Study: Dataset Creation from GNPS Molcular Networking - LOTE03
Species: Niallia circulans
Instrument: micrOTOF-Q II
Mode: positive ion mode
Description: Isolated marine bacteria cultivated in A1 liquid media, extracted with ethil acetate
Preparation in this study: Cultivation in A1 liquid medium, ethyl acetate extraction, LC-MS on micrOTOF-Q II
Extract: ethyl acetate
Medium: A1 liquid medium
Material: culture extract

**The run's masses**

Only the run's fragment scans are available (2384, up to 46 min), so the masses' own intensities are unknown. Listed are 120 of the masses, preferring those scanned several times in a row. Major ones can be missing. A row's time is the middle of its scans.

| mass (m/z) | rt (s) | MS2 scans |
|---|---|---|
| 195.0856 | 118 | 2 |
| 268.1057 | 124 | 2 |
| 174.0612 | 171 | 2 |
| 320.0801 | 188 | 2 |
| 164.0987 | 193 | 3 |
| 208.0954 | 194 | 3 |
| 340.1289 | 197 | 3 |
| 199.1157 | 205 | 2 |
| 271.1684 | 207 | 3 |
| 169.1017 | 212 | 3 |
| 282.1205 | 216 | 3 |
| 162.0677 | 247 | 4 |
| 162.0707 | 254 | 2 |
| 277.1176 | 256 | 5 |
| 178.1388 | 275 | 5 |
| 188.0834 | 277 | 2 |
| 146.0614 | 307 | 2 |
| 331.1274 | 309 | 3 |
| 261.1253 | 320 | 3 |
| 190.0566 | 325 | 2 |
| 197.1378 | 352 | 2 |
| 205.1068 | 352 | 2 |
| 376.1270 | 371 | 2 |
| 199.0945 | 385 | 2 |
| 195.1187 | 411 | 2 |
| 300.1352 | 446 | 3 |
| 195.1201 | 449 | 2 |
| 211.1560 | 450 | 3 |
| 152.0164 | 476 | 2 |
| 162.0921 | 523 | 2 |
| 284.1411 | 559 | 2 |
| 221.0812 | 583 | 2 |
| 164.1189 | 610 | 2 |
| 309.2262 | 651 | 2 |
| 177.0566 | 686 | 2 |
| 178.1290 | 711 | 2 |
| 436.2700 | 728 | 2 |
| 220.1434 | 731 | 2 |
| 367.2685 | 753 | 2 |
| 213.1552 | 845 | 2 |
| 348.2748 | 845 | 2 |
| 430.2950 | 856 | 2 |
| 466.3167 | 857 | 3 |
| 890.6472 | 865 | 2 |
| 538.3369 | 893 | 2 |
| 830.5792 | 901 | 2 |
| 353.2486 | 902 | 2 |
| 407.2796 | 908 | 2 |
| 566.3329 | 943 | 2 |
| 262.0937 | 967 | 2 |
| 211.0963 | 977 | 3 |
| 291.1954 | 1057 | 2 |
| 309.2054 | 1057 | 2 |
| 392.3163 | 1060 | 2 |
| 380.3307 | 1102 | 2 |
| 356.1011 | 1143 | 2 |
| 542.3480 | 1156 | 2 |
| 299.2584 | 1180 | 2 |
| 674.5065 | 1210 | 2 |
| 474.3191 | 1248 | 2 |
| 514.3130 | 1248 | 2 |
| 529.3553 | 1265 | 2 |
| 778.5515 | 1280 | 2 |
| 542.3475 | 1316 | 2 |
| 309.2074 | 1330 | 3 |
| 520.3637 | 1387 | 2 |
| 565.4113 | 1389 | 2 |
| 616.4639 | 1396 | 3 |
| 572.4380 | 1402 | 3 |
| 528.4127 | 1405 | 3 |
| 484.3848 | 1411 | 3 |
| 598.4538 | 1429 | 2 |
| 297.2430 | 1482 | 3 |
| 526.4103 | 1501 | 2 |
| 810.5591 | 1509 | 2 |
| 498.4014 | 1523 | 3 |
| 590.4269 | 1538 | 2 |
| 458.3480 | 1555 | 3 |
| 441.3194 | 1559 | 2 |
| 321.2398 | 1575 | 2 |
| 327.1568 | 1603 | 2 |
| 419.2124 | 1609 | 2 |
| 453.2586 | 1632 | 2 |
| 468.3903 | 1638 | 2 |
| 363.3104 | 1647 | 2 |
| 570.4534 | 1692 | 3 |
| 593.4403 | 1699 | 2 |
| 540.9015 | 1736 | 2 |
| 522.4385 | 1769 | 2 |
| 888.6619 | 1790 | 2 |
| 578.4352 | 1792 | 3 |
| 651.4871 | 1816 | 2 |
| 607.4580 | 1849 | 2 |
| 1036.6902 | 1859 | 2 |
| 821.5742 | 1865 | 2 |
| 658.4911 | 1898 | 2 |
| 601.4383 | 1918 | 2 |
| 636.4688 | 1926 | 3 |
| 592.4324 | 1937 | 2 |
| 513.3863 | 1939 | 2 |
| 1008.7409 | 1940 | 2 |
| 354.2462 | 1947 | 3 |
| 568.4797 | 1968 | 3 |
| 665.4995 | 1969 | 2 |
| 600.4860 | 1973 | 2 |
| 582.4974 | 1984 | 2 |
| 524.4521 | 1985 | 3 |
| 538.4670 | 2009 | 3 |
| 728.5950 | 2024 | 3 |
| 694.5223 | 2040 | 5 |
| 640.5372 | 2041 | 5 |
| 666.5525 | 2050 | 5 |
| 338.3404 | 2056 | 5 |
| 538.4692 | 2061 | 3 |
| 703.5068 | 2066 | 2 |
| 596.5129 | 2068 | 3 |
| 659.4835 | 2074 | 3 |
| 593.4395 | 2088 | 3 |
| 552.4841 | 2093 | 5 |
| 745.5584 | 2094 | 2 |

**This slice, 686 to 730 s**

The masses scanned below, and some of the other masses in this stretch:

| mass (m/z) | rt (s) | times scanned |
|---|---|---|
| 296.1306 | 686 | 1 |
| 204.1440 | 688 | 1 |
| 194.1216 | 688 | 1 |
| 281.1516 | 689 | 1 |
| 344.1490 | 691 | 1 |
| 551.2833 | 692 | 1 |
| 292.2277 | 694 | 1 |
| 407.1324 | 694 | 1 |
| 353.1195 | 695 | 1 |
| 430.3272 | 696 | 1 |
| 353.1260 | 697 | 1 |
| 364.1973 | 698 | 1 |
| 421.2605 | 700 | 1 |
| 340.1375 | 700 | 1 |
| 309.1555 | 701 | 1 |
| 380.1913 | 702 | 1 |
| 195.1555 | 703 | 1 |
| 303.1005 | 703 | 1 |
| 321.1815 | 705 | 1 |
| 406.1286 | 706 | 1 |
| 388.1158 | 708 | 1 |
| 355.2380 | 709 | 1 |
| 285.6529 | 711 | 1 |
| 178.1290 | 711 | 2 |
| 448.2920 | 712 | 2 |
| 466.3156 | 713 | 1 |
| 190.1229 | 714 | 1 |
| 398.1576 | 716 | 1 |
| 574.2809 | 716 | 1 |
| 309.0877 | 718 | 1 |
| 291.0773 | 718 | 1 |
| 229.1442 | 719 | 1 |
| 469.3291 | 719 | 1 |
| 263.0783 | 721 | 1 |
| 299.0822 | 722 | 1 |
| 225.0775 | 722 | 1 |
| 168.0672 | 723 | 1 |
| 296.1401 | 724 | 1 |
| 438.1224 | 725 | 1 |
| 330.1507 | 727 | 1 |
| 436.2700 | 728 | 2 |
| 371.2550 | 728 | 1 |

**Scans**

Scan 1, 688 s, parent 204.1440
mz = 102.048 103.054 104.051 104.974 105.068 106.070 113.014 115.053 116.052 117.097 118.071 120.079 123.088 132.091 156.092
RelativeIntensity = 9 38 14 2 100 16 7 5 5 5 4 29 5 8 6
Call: Not annotated.

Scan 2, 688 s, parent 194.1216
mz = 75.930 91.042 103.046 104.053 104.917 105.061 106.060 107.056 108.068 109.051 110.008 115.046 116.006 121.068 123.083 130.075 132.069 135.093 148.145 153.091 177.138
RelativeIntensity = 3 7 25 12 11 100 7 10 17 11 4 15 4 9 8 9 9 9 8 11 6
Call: Candidate ion formulas, none certain: C8H20NO2S+, score 0.16. Low-mass fragments fit 148.145 C6H18N3O+.

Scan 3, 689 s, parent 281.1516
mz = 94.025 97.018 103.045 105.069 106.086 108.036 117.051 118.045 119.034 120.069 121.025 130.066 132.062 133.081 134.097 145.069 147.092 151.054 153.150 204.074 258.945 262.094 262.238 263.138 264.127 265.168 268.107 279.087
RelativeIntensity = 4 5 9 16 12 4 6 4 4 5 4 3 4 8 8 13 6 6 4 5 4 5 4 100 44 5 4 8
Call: Tentative composition C19H21O2+. The call may need more than this one scan.

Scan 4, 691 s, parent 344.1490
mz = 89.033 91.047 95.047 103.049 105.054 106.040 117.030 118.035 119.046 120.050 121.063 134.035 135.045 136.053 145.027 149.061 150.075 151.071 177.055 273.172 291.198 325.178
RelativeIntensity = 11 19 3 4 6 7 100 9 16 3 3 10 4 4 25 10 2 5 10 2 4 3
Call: The ion is C19H22NO5+. A better scan would help confirm this. Some main peaks are unassigned, so the spectrum may be mixed.

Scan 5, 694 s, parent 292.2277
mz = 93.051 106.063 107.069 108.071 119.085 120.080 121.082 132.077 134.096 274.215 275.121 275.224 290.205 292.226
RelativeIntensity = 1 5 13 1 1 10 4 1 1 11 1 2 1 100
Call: C18H30NO2+; most likely C18H29NO2 as [M+H]+. No structure assigned.

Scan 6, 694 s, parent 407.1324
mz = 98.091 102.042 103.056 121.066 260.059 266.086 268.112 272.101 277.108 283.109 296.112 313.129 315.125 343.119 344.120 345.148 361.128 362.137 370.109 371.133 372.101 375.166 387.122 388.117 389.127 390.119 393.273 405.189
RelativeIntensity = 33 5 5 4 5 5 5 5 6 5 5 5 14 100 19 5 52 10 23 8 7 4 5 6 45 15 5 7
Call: Mass differences fit CH2O2 to 361.128, CH2O2 + H2O to 343.119.

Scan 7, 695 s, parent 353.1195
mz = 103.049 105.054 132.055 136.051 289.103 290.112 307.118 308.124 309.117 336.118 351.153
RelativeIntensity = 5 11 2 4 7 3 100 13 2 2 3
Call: Candidate ion formulas, none certain: C15H22NaO8+, score 0.10. Low-mass fragments fit 105.054 C4H9O3+.

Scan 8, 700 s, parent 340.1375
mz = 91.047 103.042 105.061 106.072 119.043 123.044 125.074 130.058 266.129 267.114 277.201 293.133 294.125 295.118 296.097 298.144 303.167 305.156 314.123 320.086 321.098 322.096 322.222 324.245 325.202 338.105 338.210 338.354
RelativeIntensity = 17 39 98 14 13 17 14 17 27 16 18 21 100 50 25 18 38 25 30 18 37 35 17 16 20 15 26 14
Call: Mass differences fit CH3NO to 295.118.

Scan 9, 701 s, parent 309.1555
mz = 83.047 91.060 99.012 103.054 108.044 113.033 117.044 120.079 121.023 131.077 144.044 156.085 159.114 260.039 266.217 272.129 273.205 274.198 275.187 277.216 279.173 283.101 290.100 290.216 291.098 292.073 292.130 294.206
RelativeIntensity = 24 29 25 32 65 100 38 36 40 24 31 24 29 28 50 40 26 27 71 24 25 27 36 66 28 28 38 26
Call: Mass differences fit NH3 to 292.130. Low-mass fragments fit 103.054 C8H7+.

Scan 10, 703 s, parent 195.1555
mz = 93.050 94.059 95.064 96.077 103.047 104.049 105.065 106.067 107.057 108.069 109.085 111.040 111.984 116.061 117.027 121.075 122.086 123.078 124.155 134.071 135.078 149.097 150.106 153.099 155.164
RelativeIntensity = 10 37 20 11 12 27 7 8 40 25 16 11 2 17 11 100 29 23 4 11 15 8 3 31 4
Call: Unassigned.

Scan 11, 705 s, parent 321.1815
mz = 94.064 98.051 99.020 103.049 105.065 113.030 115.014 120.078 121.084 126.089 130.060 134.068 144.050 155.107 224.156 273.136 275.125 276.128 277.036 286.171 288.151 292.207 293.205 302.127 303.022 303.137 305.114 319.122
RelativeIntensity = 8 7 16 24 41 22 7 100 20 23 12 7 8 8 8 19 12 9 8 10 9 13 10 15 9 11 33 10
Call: Tentative composition C17H25N2O4+.

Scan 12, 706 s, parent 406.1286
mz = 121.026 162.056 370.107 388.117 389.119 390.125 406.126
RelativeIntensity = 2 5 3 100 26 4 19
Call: Candidate ion formulas, none certain: C15H24N3O8S+, score 0.17. Mass differences fit H2O to 388.117.

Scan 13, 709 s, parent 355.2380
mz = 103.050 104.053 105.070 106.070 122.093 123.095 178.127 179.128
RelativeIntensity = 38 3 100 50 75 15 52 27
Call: The ion is C22H31N2O2+. Some main peaks are unassigned, so the spectrum may be mixed.

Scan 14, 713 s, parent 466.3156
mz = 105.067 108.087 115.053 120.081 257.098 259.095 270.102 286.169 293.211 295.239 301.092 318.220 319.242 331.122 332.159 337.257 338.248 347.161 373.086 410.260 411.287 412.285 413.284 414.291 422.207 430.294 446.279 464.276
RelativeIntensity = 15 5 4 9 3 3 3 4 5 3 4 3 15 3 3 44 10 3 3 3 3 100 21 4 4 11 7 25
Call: C26H44NO6+; most likely C26H43NO6 as [M+H]+. No structure assigned. Likely class: Steroids and steroid derivatives.
Peak assignments:
  m/z 430.294 C26H40NO4+ loss of 2 H2O
  m/z 412.285 C26H38NO3+ loss of 3 H2O
  m/z 338.248 C23H32NO+
  m/z 337.257 C17H37O6+ loss of C9H7N
  m/z 319.242 C24H31+
  m/z 293.211 C18H29O3+ loss of C8H15NO3
  m/z 120.081 C8H10N+
Candidates for C26H43NO6 [M+H]+, with the chance of each:
  CC(CCC(=O)NCC(=O)O)C1CCC2C3(O)CCC4CC(O)CCC4(C)C3CC(O)C12C (0.04)
  glycohyocholic acid, CC(CCC(=O)NCC(=O)O)C1CCC2C3C(O)C(O)C4CC(O)CCC4(C)C3CCC12C (0.04)
  glycocholic acid, CC(CCC(=O)NCC(=O)O)C1CCC2C3C(O)CC4CC(O)CCC4(C)C3CC(O)C12C (0.04)
  none of these (0.88)

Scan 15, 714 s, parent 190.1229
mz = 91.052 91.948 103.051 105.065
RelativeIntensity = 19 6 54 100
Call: The ion is C12H16NO+. Some main peaks are unassigned, so the spectrum may be mixed.

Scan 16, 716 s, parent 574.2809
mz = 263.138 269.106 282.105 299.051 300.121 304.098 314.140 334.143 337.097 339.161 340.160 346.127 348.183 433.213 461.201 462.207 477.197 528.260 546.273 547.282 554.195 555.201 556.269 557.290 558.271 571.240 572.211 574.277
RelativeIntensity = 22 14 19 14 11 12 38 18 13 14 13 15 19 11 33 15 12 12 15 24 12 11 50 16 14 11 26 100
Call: Mass differences fit H2O to 556.269.

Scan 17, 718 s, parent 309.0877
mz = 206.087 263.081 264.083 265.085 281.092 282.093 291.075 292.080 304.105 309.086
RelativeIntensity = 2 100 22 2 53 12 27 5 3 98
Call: Likely Flazin, O=C(O)c1cc2c([nH]c3ccccc32)c(-c2ccc(CO)o2)n1 (C17H12N2O4, [M+H]+).
Peak assignments:
  m/z 309.086 precursor
  m/z 291.075 C17H11N2O3+ loss of H2O
  m/z 281.092 C16H13N2O3+ loss of CO
  m/z 263.081 C16H11N2O2+ loss of CH2O2
Candidates for C17H12N2O4 [M+H]+, with the chance of each:
  Flazin, O=C(O)c1cc2c([nH]c3ccccc32)c(-c2ccc(CO)o2)n1 (0.74)
  none of these (0.26)

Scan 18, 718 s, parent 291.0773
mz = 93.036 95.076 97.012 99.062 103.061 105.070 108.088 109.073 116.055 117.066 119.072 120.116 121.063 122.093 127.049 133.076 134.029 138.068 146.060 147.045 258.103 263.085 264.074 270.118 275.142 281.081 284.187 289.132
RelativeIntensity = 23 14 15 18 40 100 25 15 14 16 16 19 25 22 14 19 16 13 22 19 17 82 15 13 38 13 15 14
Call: The ion is C17H11N2O3+. Another ion of the same compound would help confirm this. Some main peaks are unassigned, so the spectrum may be mixed.

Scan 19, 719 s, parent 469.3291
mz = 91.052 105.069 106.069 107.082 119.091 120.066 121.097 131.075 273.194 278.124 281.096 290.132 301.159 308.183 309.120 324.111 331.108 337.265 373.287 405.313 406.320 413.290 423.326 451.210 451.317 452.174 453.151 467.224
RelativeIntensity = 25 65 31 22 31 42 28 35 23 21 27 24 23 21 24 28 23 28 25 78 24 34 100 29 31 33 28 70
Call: Mass differences fit H2O to 451.317, CH2O2 to 423.326, CH2O2 + H2O to 405.313. Low-mass fragments fit 121.097 C4H13N2O2+, 120.066 C4H10NO3+.

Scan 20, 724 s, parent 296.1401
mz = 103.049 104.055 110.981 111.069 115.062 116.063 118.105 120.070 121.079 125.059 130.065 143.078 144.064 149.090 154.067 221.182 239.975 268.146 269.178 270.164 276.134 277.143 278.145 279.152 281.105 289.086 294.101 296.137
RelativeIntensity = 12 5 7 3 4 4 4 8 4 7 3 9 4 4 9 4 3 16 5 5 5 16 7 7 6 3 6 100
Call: Tentative composition C17H18N3O2+.

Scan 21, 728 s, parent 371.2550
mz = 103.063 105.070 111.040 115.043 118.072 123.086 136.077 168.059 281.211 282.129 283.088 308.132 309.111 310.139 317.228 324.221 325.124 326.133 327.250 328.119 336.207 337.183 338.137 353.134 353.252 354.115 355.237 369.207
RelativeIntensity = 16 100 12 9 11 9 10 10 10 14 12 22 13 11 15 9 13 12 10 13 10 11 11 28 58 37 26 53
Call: Low-mass fragments fit 105.070 C8H9+.

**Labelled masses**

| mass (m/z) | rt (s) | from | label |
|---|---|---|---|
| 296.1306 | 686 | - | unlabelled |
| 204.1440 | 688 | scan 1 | unlabelled |
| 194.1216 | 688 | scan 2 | unlabelled |
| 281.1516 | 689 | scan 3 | tentatively C19H21O2+ |
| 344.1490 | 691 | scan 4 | probably C19H22NO5+ (the spectrum may be mixed) |
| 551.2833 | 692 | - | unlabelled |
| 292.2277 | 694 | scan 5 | probably C18H29NO2 [M+H]+ |
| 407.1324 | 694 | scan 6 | unlabelled |
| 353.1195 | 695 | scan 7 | unlabelled |
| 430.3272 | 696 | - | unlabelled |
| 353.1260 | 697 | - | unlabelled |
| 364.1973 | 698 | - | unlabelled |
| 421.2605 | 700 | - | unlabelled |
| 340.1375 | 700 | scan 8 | unlabelled |
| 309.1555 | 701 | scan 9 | unlabelled |
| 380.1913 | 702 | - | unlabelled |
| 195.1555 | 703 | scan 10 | unlabelled |
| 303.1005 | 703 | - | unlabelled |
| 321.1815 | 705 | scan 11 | tentatively C17H25N2O4+ |
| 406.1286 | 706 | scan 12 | unlabelled |
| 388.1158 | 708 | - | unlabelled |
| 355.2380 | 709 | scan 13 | probably C22H31N2O2+ (the spectrum may be mixed) |
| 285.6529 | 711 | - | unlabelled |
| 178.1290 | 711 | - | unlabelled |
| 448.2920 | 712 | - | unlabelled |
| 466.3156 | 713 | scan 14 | probably C26H43NO6 [M+H]+ |
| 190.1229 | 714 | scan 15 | probably C12H16NO+ (the spectrum may be mixed) |
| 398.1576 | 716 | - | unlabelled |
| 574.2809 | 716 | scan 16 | unlabelled |
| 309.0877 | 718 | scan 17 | likely Flazin, C17H12N2O4 [M+H]+ |
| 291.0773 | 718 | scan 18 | probably C17H11N2O3+ (the spectrum may be mixed) |
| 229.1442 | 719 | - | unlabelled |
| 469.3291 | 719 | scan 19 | unlabelled |
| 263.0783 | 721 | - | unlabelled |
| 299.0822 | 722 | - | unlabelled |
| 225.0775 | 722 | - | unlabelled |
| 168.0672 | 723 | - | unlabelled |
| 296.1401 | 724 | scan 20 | tentatively C17H18N3O2+ |
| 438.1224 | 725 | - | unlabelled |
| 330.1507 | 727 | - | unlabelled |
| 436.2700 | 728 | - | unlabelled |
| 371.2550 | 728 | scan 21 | unlabelled |